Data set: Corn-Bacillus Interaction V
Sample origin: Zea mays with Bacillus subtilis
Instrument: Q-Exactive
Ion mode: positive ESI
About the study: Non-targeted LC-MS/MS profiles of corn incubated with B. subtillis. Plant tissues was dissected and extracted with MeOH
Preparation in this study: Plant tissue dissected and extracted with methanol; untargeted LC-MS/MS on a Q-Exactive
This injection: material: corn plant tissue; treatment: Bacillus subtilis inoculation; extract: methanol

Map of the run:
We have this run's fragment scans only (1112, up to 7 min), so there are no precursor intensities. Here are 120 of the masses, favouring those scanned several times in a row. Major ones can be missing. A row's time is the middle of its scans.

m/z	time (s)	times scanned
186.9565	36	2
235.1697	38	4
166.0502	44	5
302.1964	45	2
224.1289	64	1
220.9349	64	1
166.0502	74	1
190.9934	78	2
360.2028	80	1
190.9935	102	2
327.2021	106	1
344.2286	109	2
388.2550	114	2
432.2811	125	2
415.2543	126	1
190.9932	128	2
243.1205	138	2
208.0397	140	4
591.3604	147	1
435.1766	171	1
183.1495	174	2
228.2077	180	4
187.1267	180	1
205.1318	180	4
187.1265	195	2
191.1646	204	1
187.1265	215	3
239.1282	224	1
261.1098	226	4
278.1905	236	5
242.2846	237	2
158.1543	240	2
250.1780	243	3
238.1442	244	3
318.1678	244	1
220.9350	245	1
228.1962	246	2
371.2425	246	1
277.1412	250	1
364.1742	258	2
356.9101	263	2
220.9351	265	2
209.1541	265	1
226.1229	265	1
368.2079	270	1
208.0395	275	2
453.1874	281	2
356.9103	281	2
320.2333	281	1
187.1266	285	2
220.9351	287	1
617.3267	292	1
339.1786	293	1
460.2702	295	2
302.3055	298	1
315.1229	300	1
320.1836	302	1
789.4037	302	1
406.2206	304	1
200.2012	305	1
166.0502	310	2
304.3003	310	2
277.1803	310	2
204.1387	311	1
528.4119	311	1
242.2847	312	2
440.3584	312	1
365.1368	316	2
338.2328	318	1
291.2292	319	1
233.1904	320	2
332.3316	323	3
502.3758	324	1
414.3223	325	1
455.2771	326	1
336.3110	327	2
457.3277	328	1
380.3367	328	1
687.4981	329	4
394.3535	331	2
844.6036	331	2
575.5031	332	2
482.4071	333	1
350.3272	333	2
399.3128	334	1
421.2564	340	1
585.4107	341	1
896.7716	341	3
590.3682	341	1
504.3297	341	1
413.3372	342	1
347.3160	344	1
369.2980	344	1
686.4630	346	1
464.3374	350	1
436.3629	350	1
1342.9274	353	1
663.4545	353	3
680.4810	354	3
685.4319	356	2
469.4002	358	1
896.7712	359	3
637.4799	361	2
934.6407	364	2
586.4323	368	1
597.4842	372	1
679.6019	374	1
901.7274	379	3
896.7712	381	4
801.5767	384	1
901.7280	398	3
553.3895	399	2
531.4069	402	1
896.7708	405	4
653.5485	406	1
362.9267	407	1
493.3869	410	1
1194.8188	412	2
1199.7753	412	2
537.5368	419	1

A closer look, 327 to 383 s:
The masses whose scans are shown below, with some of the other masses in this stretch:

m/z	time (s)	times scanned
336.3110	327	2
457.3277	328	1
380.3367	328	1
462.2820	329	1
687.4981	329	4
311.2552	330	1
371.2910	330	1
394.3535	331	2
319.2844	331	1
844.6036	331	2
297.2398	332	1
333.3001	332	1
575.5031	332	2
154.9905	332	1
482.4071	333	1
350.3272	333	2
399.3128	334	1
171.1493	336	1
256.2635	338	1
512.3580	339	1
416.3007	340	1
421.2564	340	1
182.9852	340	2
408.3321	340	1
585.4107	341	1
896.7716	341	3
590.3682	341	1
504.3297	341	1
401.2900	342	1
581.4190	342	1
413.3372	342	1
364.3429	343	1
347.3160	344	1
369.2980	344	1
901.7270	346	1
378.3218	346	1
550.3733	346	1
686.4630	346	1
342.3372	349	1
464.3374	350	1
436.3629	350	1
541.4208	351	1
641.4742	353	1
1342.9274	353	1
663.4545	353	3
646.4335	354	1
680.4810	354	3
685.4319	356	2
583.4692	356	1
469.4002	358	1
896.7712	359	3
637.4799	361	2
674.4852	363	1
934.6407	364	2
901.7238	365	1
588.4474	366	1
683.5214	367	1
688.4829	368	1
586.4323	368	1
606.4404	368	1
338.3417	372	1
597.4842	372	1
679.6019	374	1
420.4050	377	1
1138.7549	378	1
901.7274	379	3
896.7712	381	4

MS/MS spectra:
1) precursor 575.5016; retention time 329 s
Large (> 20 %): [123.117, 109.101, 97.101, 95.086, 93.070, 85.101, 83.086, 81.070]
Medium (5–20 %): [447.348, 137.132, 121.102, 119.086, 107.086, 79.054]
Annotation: Candidate ion formulas, none certain: C37H67O4+, score 0.43. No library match.

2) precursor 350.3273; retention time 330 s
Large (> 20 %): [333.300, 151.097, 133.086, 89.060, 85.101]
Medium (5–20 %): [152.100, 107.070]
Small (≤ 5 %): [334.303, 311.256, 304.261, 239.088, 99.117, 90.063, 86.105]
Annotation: Tentatively 2-[2-(2-tridecoxyethoxy)ethoxy]ethanol, CCCCCCCCCCCCCOCCOCCOCCO or a related isomer (C19H40O4, [M+NH4]+). Confidence 0.57. Likely class: Organooxygen compounds.
Fragment ions:
  333.300 C19H41O4+ (loss of NH3)
  151.097 C6H15O4+
  107.070 C4H11O3+
  85.101 C6H13+

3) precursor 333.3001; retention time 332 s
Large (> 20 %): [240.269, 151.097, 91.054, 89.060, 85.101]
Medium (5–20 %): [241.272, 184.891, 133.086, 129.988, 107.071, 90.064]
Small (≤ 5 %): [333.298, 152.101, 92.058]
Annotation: Elutes with scan 2, and together they fit one molecule, C19H40O4, as [M+NH4]+ there and [M+H]+ here. Tentatively 2-[2-(2-tridecoxyethoxy)ethoxy]ethanol, CCCCCCCCCCCCCOCCOCCOCCO or a related isomer (C19H40O4, [M+H]+). Confidence 0.61. Likely class: Organooxygen compounds.
Fragment ions:
  333.298 C19H41O4+ (precursor)
  151.097 C6H15O4+
  107.071 C4H11O3+
  91.054 C7H7+
  85.101 C6H13+

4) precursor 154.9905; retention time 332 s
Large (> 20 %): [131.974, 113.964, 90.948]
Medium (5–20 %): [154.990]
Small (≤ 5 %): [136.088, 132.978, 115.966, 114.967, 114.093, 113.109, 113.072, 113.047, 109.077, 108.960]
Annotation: Likely inorganic or metal-containing ion. Confidence 0.80.

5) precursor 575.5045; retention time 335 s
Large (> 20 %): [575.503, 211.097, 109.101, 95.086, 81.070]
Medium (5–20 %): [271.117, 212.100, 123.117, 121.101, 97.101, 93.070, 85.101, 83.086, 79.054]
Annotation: Formula: undetermined. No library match.

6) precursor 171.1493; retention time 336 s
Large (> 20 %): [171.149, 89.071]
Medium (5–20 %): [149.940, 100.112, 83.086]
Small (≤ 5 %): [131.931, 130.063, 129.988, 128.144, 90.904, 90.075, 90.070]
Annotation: Ion C9H19N2O+, likely [M+H]+ of C9H18N2O; structure open. Confidence 0.89.
Fragment ions:
  171.149 C9H19N2O+ (precursor)
  100.112 C6H14N+ (loss of C3H5NO)
  89.071 C3H9N2O+ (loss of C6H10)
  83.086 C6H11+ (loss of C3H8N2O)
Possible structures for C9H18N2O [M+H]+ (probability):
  1-Cyclohexyl-3-ethylurea, CCNC(=O)NC1CCCCC1: 0.12
  none of these: 0.88

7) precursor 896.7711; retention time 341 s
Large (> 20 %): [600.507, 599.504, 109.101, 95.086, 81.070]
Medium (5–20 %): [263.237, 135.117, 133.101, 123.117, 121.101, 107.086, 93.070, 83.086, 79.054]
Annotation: Level 3: TG 54:6 | C57H98O6 | [M+NH4]+.
Fragment ions:
  600.507 C39H68O4+•
  599.504 C39H67O4+
  263.237 C18H31O+
  135.117 C10H15+
  133.101 C10H13+
  123.117 C9H15+
  121.101 C9H13+
  109.101 C8H13+
  107.086 C8H11+
  95.086 C7H11+
  93.070 C7H9+
  83.086 C6H11+
  81.070 C6H9+
  79.054 C6H7+

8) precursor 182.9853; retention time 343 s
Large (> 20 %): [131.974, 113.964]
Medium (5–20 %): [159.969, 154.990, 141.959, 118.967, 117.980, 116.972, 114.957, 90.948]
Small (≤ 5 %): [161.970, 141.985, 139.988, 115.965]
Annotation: Likely inorganic or metal-containing ion. Confidence 0.80.

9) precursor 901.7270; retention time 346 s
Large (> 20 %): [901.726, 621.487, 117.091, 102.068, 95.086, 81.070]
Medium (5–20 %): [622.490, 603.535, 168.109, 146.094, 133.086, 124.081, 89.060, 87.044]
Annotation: Elutes with scan 7, and the two masses fit one molecule, C57H98O6, as [M+NH4]+ there and [M+Na]+ here. The ion is then C57H98NaO6+.
Fragment ions:
  901.726 C57H98NaO6+ (precursor)
  622.490 C39H67NaO4+•
  117.091 C6H13O2+
  95.086 C7H11+
  87.044 C4H7O2+
  81.070 C6H9+

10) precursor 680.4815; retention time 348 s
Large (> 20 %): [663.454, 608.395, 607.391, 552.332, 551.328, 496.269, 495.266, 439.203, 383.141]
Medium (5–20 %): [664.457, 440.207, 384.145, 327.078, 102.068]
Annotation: Likely Tris(2,4-di-tert-butylphenyl)phosphate, CC(C)(C)c1ccc(OP(=O)(Oc2ccc(C(C)(C)C)cc2C(C)(C)C)Oc2ccc(C(C)(C)C)cc2C(C)(C)C)c(C(C)(C)C)c1 (C42H63O4P, [M+NH4]+). Confidence 0.84. Likely class: Organic phosphoric acids and derivatives.
Fragment ions:
  663.454 C42H64O4P+ (loss of NH3)
  608.395 C38H57O4P+•
  607.391 C38H56O4P+ (loss of C4H11N)
  551.328 C34H48O4P+
  495.266 C30H40O4P+
  439.203 C26H32O4P+
  383.141 C22H24O4P+
  327.078 C18H16O4P+
Possible structures for C42H63O4P [M+NH4]+ (probability):
  Tris(2,4-di-tert-butylphenyl)phosphate, CC(C)(C)c1ccc(OP(=O)(Oc2ccc(C(C)(C)C)cc2C(C)(C)C)Oc2ccc(C(C)(C)C)cc2C(C)(C)C)c(C(C)(C)C)c1: 0.84
  none of these: 0.16

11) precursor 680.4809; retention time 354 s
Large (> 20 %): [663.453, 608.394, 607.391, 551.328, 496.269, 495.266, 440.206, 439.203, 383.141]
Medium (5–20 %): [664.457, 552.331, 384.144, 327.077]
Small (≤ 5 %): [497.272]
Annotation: Likely Tris(2,4-di-tert-butylphenyl)phosphate, CC(C)(C)c1ccc(OP(=O)(Oc2ccc(C(C)(C)C)cc2C(C)(C)C)Oc2ccc(C(C)(C)C)cc2C(C)(C)C)c(C(C)(C)C)c1 (C42H63O4P, [M+NH4]+). Confidence 0.85. Likely class: Organic phosphoric acids and derivatives.
Fragment ions:
  664.457 C42H65O4P+•
  663.453 C42H64O4P+ (loss of NH3)
  607.391 C38H56O4P+ (loss of C4H11N)
  551.328 C34H48O4P+
  495.266 C30H40O4P+
  439.203 C26H32O4P+
  383.141 C22H24O4P+
  327.077 C18H16O4P+
Possible structures for C42H63O4P [M+NH4]+ (probability):
  Tris(2,4-di-tert-butylphenyl)phosphate, CC(C)(C)c1ccc(OP(=O)(Oc2ccc(C(C)(C)C)cc2C(C)(C)C)Oc2ccc(C(C)(C)C)cc2C(C)(C)C)c(C(C)(C)C)c1: 0.85
  none of these: 0.15

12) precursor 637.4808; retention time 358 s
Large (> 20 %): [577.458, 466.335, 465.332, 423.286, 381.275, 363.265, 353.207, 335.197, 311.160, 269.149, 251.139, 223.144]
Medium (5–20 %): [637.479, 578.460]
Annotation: Losses from the precursor: C2H4O2 to 577.458. Formula: undetermined. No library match.

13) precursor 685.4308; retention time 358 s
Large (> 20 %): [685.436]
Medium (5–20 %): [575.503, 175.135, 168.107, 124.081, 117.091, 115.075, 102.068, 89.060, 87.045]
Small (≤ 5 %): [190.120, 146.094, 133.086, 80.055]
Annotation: Comes out with scan 10, and the two masses fit one molecule, C42H63O4P, as [M+NH4]+ there and [M+Na]+ here. The ion is then C42H63NaO4P+.

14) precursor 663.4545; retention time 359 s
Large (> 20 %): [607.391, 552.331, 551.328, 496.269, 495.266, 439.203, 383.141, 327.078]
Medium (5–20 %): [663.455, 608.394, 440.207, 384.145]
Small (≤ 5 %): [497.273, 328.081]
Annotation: Comes out with scan 10, and together they fit one molecule, C42H63O4P, as [M+NH4]+ there and [M+H]+ here. Putatively Tris(2,4-di-tert-butylphenyl)phosphate (C42H63O4P, [M+H]+): CC(C)(C)c1ccc(OP(=O)(Oc2ccc(C(C)(C)C)cc2C(C)(C)C)Oc2ccc(C(C)(C)C)cc2C(C)(C)C)c(C(C)(C)C)c1. Compound class: Organic acids and derivatives / Organic phosphoric acids and derivatives.
Fragment ions:
  663.455 C42H64O4P+ (precursor)
  607.391 C38H56O4P+ (loss of C4H8)
  551.328 C34H48O4P+
  495.266 C30H40O4P+
  439.203 C26H32O4P+
  383.141 C22H24O4P+
  327.078 C18H16O4P+

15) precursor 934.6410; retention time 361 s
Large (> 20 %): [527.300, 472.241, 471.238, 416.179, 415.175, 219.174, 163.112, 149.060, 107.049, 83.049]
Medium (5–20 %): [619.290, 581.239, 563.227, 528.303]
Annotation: Likely CC(C)(C)c1cc(CCC(=O)OCC(CO)(COC(=O)CCc2cc(C(C)(C)C)c(O)c(C(C)(C)C)c2)COC(=O)CCc2cc(C(C)(C)C)c(O)c(C(C)(C)C)c2)cc(C(C)(C)C)c1O (C56H84O10, [M+NH4]+). Confidence 0.75.
Fragment ions:
  581.239 C32H37O10+
  527.300 C31H43O7+
  471.238 C27H35O7+
  415.175 C23H27O7+
  219.174 C15H23O+ (*Cc1cc(C(C)(C)C)c(O)c(C(C)(C)C)c1)
  163.112 C11H15O+
  149.060 C9H9O2+
  107.049 C7H7O+ hydroxybenzyl
  83.049 C5H7O+
Possible structures for C56H84O10 [M+NH4]+ (probability):
  CC(C)(C)c1cc(CCC(=O)OCC(CO)(COC(=O)CCc2cc(C(C)(C)C)c(O)c(C(C)(C)C)c2)COC(=O)CCc2cc(C(C)(C)C)c(O)c(C(C)(C)C)c2)cc(C(C)(C)C)c1O: 0.75
  none of these: 0.25

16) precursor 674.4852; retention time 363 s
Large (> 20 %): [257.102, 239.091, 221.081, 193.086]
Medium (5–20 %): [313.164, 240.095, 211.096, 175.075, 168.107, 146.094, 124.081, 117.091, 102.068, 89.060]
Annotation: Ion formula probably C36H68NO10+. The call may need more than this one scan. Confidence 0.58.
Fragment ions:
  313.164 C16H25O6+
  257.102 C12H17O6+
  239.091 C12H15O5+
  221.081 C12H13O4+
  211.096 C11H15O4+
  193.086 C11H13O3+
  175.075 C11H11O2+
  117.091 C6H13O2+

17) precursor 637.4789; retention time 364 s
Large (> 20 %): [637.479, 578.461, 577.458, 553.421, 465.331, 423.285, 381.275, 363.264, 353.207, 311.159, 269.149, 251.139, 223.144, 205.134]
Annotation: Losses from the precursor: C2H4O2 to 577.458. Candidate ion formulas, none certain: C36H65N2O7+, score 0.37. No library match.

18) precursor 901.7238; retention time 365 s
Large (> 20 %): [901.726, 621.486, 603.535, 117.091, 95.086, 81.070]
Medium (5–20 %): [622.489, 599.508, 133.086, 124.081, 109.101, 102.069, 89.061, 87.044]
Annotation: Ion formula probably C57H98NaO6+.
Fragment ions:
  901.726 C57H98NaO6+ (precursor)
  622.489 C39H67NaO4+•
  599.508 C39H67O4+
  117.091 C6H13O2+
  109.101 C8H13+
  95.086 C7H11+
  87.044 C4H7O2+
  81.070 C6H9+

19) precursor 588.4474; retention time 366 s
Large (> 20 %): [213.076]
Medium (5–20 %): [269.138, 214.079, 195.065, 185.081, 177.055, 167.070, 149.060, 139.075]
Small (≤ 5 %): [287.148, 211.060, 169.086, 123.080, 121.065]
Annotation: Ion C32H62NO8+, likely [M+NH4]+ of C32H58O8; structure open. Confidence 0.88. Likely class: Carboxylic acids and derivatives.
Fragment ions:
  287.148 C14H23O6+
  269.138 C14H21O5+
  213.076 C10H13O5+
  195.065 C10H11O4+
  185.081 C9H13O4+
  177.055 C10H9O3+
  167.070 C9H11O3+
  149.060 C9H9O2+
  139.075 C8H11O2+
  121.065 C8H9O+
Possible structures for C32H58O8 [M+NH4]+ (probability):
  tris(2-ethylhexyl) 2-acetyloxypropane-1,2,3-tricarboxylate, CCCCC(CC)COC(=O)CC(CC(=O)OCC(CC)CCCC)(OC(C)=O)C(=O)OCC(CC)CCCC: 0.27
  none of these: 0.73

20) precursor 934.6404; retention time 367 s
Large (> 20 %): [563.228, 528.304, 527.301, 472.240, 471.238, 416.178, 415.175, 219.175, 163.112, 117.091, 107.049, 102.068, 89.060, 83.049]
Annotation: Tentatively CC(C)(C)c1cc(CCC(=O)OCC(CO)(COC(=O)CCc2cc(C(C)(C)C)c(O)c(C(C)(C)C)c2)COC(=O)CCc2cc(C(C)(C)C)c(O)c(C(C)(C)C)c2)cc(C(C)(C)C)c1O (C56H84O10, [M+NH4]+). Confidence 0.60.
Fragment ions:
  527.301 C31H43O7+
  471.238 C27H35O7+
  415.175 C23H27O7+
  219.175 C15H23O+
  163.112 C11H15O+
  117.091 C6H13O2+
  107.049 C7H7O+
  83.049 C5H7O+
Possible structures for C56H84O10 [M+NH4]+ (probability):
  CC(C)(C)c1cc(CCC(=O)OCC(CO)(COC(=O)CCc2cc(C(C)(C)C)c(O)c(C(C)(C)C)c2)COC(=O)CCc2cc(C(C)(C)C)c(O)c(C(C)(C)C)c2)cc(C(C)(C)C)c1O: 0.60
  none of these: 0.40

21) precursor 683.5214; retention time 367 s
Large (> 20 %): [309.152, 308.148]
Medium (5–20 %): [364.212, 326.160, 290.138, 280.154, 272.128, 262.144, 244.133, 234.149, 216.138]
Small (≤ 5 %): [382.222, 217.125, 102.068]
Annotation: Ion formula probably C38H71N2O8+. Confidence 0.58.
Fragment ions:
  382.222 C20H32NO6+
  364.212 C20H30NO5+
  326.160 C16H24NO6+
  308.148 C16H22NO5+
  290.138 C16H20NO4+
  280.154 C15H22NO4+
  272.128 C16H18NO3+
  262.144 C15H20NO3+
  244.133 C15H18NO2+
  234.149 C14H20NO2+
  216.138 C14H18NO+

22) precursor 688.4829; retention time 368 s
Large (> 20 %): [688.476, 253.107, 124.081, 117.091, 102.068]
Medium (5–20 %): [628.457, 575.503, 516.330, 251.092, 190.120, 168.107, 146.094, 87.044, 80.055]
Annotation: Formula: undetermined. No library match.

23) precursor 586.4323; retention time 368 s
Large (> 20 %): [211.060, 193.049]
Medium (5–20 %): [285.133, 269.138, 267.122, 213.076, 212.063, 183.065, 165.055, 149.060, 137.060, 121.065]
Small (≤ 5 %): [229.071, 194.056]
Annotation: Ion formula probably C32H60NO8+. Confidence 0.62.
Fragment ions:
  285.133 C14H21O6+
  269.138 C14H21O5+
  267.122 C14H19O5+
  229.071 C10H13O6+
  213.076 C10H13O5+
  211.060 C10H11O5+
  193.049 C10H9O4+
  183.065 C9H11O4+
  165.055 C9H9O3+
  149.060 C9H9O2+
  137.060 C8H9O2+
  121.065 C8H9O+

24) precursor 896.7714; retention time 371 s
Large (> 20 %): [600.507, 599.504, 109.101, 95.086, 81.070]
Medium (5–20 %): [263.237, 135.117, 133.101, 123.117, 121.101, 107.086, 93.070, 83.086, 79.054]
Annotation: [M+NH4]+ of TG 54:6, C57H98O6 (rule-based lipid annotation). Only the total of carbons and double bonds is known.
Fragment ions:
  599.504 C39H67O4+
  263.237 C18H31O+
  135.117 C10H15+
  133.101 C10H13+
  123.117 C9H15+
  121.101 C9H13+
  109.101 C8H13+
  107.086 C8H11+
  95.086 C7H11+
  93.070 C7H9+
  83.086 C6H11+
  81.070 C6H9+
  79.054 C6H7+

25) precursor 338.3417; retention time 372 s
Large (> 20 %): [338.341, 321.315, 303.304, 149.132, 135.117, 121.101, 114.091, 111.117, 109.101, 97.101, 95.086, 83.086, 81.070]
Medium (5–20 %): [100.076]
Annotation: Ion C22H44NO+, likely [M+H]+ of C22H43NO; structure open. Confidence 0.98. Likely class: Fatty Acyls.
Fragment ions:
  338.341 C22H44NO+ (precursor)
  321.315 C22H41O+ (loss of NH3)
  303.304 C22H39+ (loss of H2O + NH3)
  149.132 C11H17+
  135.117 C10H15+
  121.101 C9H13+
  114.091 C6H12NO+
  111.117 C8H15+
  109.101 C8H13+
  100.076 C5H10NO+
  97.101 C7H13+
  95.086 C7H11+
  83.086 C6H11+
  81.070 C6H9+

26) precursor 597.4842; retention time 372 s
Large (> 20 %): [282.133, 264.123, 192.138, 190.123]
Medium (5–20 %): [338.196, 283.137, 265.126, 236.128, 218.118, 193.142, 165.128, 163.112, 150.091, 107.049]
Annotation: Ion formula probably C39H65O4+. A better scan would help confirm this. Much of the strong signal is not assigned to this ion.

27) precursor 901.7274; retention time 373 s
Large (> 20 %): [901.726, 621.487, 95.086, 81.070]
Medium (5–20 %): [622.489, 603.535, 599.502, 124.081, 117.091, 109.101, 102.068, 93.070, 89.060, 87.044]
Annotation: Elutes with scan 24, and together they fit one molecule, C57H98O6, as [M+NH4]+ there and [M+Na]+ here. So this ion is probably C57H98NaO6+.
Fragment ions:
  901.726 C57H98NaO6+ (precursor)
  117.091 C6H13O2+
  109.101 C8H13+
  95.086 C7H11+
  93.070 C7H9+
  87.044 C4H7O2+
  81.070 C6H9+

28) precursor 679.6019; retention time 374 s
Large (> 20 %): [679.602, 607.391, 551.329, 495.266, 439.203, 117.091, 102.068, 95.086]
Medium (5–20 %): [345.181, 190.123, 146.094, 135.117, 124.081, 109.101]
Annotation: Formula: undetermined. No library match.

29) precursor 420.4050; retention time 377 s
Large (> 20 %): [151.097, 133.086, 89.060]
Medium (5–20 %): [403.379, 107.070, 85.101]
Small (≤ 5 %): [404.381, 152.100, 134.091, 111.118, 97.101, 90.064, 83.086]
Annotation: Tentatively 2-[2-(2-octadecoxyethoxy)ethoxy]ethanol, CCCCCCCCCCCCCCCCCCOCCOCCOCCO or a related isomer (C24H50O4, [M+NH4]+). Confidence 0.66. Likely class: Organooxygen compounds.
Fragment ions:
  403.379 C24H51O4+ (loss of NH3)
  151.097 C6H15O4+
  107.070 C4H11O3+
  85.101 C6H13+

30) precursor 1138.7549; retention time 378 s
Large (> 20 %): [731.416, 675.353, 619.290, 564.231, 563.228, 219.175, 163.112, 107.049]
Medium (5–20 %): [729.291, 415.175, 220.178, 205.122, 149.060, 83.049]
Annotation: Ion formula probably C69H104NO12+. Confidence 0.55.
Fragment ions:
  731.416 C44H59O9+
  729.291 C41H45O12+
  675.353 C40H51O9+
  415.175 C23H27O7+
  219.175 C15H23O+
  205.122 C13H17O2+
  163.112 C11H15O+
  149.060 C9H9O2+
  107.049 C7H7O+
  83.049 C5H7O+
Possible structures for C69H100O12 [M+NH4]+ (probability):
  CC(C)(C)c1cc(CCC(=O)OC(OC(=O)CCc2cc(C(C)(C)C)c(O)c(C(C)(C)C)c2)(OC(=O)CCc2cc(C(C)(C)C)c(O)c(C(C)(C)C)c2)OC(=O)CCc2cc(C(C)(C)C)c(O)c(C(C)(C)C)c2)cc(C(C)(C)C)c1O: 0.11
  CC(C)(C)c1cc(CCC(=O)OCC(COC(=O)CCc2cc(C(C)(C)C)c(O)c(C(C)(C)C)c2)(COC(=O)CCc2cc(C(C)(C)C)c(O)c(C(C)(C)C)c2)COC(=O)CCc2cc(C(C)(C)C)c(O)c(C(C)(C)C)c2)ccc1O: 0.09
  none of these: 0.80

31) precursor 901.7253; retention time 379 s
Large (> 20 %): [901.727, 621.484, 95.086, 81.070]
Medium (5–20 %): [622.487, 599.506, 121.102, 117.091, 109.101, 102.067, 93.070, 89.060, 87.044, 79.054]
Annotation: Appears at about the same time as scan 24, and together they fit one molecule, C57H98O6, as [M+NH4]+ there and [M+Na]+ here. That would make the ion C57H98NaO6+.
Fragment ions:
  901.727 C57H98NaO6+ (precursor)
  599.506 C39H67O4+
  121.102 C9H13+
  117.091 C6H13O2+
  109.101 C8H13+
  95.086 C7H11+
  93.070 C7H9+
  87.044 C4H7O2+
  81.070 C6H9+
  79.054 C6H7+

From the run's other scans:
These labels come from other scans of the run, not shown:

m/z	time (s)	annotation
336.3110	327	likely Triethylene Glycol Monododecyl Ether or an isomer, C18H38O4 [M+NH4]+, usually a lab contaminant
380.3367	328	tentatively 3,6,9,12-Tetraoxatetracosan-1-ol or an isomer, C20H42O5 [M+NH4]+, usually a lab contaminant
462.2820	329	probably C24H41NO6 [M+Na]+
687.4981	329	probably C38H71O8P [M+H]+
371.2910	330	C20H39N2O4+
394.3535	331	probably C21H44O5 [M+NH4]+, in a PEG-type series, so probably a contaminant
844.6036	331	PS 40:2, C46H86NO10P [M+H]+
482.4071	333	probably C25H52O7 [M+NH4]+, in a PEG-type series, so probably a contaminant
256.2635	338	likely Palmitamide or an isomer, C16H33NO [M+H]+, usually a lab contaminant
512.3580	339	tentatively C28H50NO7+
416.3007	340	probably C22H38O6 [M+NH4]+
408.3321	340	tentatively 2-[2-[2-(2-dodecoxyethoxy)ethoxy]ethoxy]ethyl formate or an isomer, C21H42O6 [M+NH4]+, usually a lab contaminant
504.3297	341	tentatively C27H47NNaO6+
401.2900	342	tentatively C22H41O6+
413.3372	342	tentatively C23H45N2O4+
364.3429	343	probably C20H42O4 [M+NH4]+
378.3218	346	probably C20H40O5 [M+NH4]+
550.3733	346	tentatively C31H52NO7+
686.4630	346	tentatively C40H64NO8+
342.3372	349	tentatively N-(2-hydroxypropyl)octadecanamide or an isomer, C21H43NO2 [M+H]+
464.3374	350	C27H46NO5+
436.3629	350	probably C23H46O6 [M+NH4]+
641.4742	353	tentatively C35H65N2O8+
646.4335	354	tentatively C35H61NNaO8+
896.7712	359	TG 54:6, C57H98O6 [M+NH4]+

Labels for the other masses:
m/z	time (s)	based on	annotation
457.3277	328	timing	probably [M+NH4]+ of the molecule that gives 462.2820 (C24H41NO6)
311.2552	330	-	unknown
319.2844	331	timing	probably [M+H]+ of the molecule that gives 336.3110 (likely Triethylene Glycol Monododecyl Ether or an isomer), usually a lab contaminant
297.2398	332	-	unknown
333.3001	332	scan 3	tentatively 2-[2-(2-tridecoxyethoxy)ethoxy]ethanol or an isomer, C19H40O4 [M+H]+, usually a lab contaminant
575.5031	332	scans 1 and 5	unknown
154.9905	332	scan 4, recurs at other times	probably an inorganic or metal-containing ion (perhaps background, or a peak's tail)
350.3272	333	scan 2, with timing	probably [M+NH4]+ of the molecule that gives 333.3001 (tentatively 2-[2-(2-tridecoxyethoxy)ethoxy]ethanol or an isomer), usually a lab contaminant
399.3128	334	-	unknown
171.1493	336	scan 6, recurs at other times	probably C9H18N2O [M+H]+ (perhaps background, or a peak's tail)
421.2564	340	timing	probably [M+Na]+ of the molecule that gives 416.3007 (C22H38O6)
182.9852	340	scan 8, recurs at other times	probably an inorganic or metal-containing ion (perhaps background, or a peak's tail)
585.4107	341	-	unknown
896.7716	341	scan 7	TG 54:6, C57H98O6 [M+NH4]+
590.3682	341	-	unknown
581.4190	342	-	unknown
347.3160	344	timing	probably [M+H]+ of the molecule that gives 364.3429 (C20H42O4)
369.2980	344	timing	probably [M+Na]+ of the molecule that gives 364.3429 (C20H42O4)
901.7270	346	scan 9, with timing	probably [M+Na]+ of the molecule that gives 896.7716 (TG 54:6)
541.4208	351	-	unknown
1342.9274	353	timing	probably [2M+NH4]+ of the molecule that gives 663.4545 (putatively Tris(2,4-di-tert-butylphenyl)phosphate), usually a lab contaminant
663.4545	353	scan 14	putatively Tris(2,4-di-tert-butylphenyl)phosphate, C42H63O4P [M+H]+, usually a lab contaminant
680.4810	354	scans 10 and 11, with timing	probably [M+NH4]+ of the molecule that gives 663.4545 (putatively Tris(2,4-di-tert-butylphenyl)phosphate), usually a lab contaminant
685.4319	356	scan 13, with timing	probably [M+Na]+ of the molecule that gives 663.4545 (putatively Tris(2,4-di-tert-butylphenyl)phosphate), usually a lab contaminant
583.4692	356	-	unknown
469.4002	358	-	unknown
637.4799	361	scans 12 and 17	unknown
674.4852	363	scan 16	tentatively C36H68NO10+
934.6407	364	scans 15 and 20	likely CC(C)(C)c1cc(CCC(=O)OCC(CO)(COC(=O)CCc2cc(C(C)(C)C)c(O)c(C(C)(C)C)c2)COC(=O)CCc2cc(C(C)(C)C)c(O)c(C(C)(C)C)c2)cc(C(C)(C)C)c1O, C56H84O10 [M+NH4]+, usually a lab contaminant
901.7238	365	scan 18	tentatively C57H98NaO6+
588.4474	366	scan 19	probably C32H58O8 [M+NH4]+
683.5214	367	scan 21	tentatively C38H71N2O8+
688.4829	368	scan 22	unknown
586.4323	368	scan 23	tentatively C32H60NO8+
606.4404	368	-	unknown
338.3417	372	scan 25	probably C22H43NO [M+H]+
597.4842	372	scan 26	tentatively C39H65O4+ (the spectrum may be mixed)
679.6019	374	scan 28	unknown
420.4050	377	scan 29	tentatively 2-[2-(2-octadecoxyethoxy)ethoxy]ethanol or an isomer, C24H50O4 [M+NH4]+, usually a lab contaminant
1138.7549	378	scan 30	tentatively C69H104NO12+
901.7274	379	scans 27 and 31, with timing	probably [M+Na]+ of the molecule that gives 896.7712 (TG 54:6)
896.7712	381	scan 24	TG 54:6, C57H98O6 [M+NH4]+

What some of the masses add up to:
- At 327 s, 2 masses probably come from one molecule, likely Triethylene Glycol Monododecyl Ether or an isomer (C18H38O4), usually a lab contaminant: 336.3110 [M+NH4]+ and 319.2844 [M+H]+.
- At 329 s, 2 masses probably come from one molecule, C24H41NO6: 462.2820 [M+Na]+ and 457.3277 [M+NH4]+.
- At 332 s, 2 masses probably come from one molecule, tentatively 2-[2-(2-tridecoxyethoxy)ethoxy]ethanol or an isomer (C19H40O4), usually a lab contaminant: 333.3001 [M+H]+ and 350.3272 [M+NH4]+.
- At 340 s, 2 masses probably come from one molecule, C22H38O6: 416.3007 [M+NH4]+ and 421.2564 [M+Na]+.
- At 341 s, 2 masses probably come from one molecule, TG 54:6 (C57H98O6): 896.7716 [M+NH4]+ and 901.7270 [M+Na]+.
- At 343 s, 3 masses probably come from one molecule, C20H42O4: 364.3429 [M+NH4]+, 347.3160 [M+H]+ and 369.2980 [M+Na]+.
- At 353 s, 4 masses probably come from one molecule, putatively Tris(2,4-di-tert-butylphenyl)phosphate (C42H63O4P), usually a lab contaminant: 663.4545 [M+H]+, 685.4319 [M+Na]+, 680.4810 [M+NH4]+ and 1342.9274 [2M+NH4]+.
- At 381 s, 2 masses probably come from one molecule, TG 54:6 (C57H98O6): 896.7712 [M+NH4]+ and 901.7274 [M+Na]+.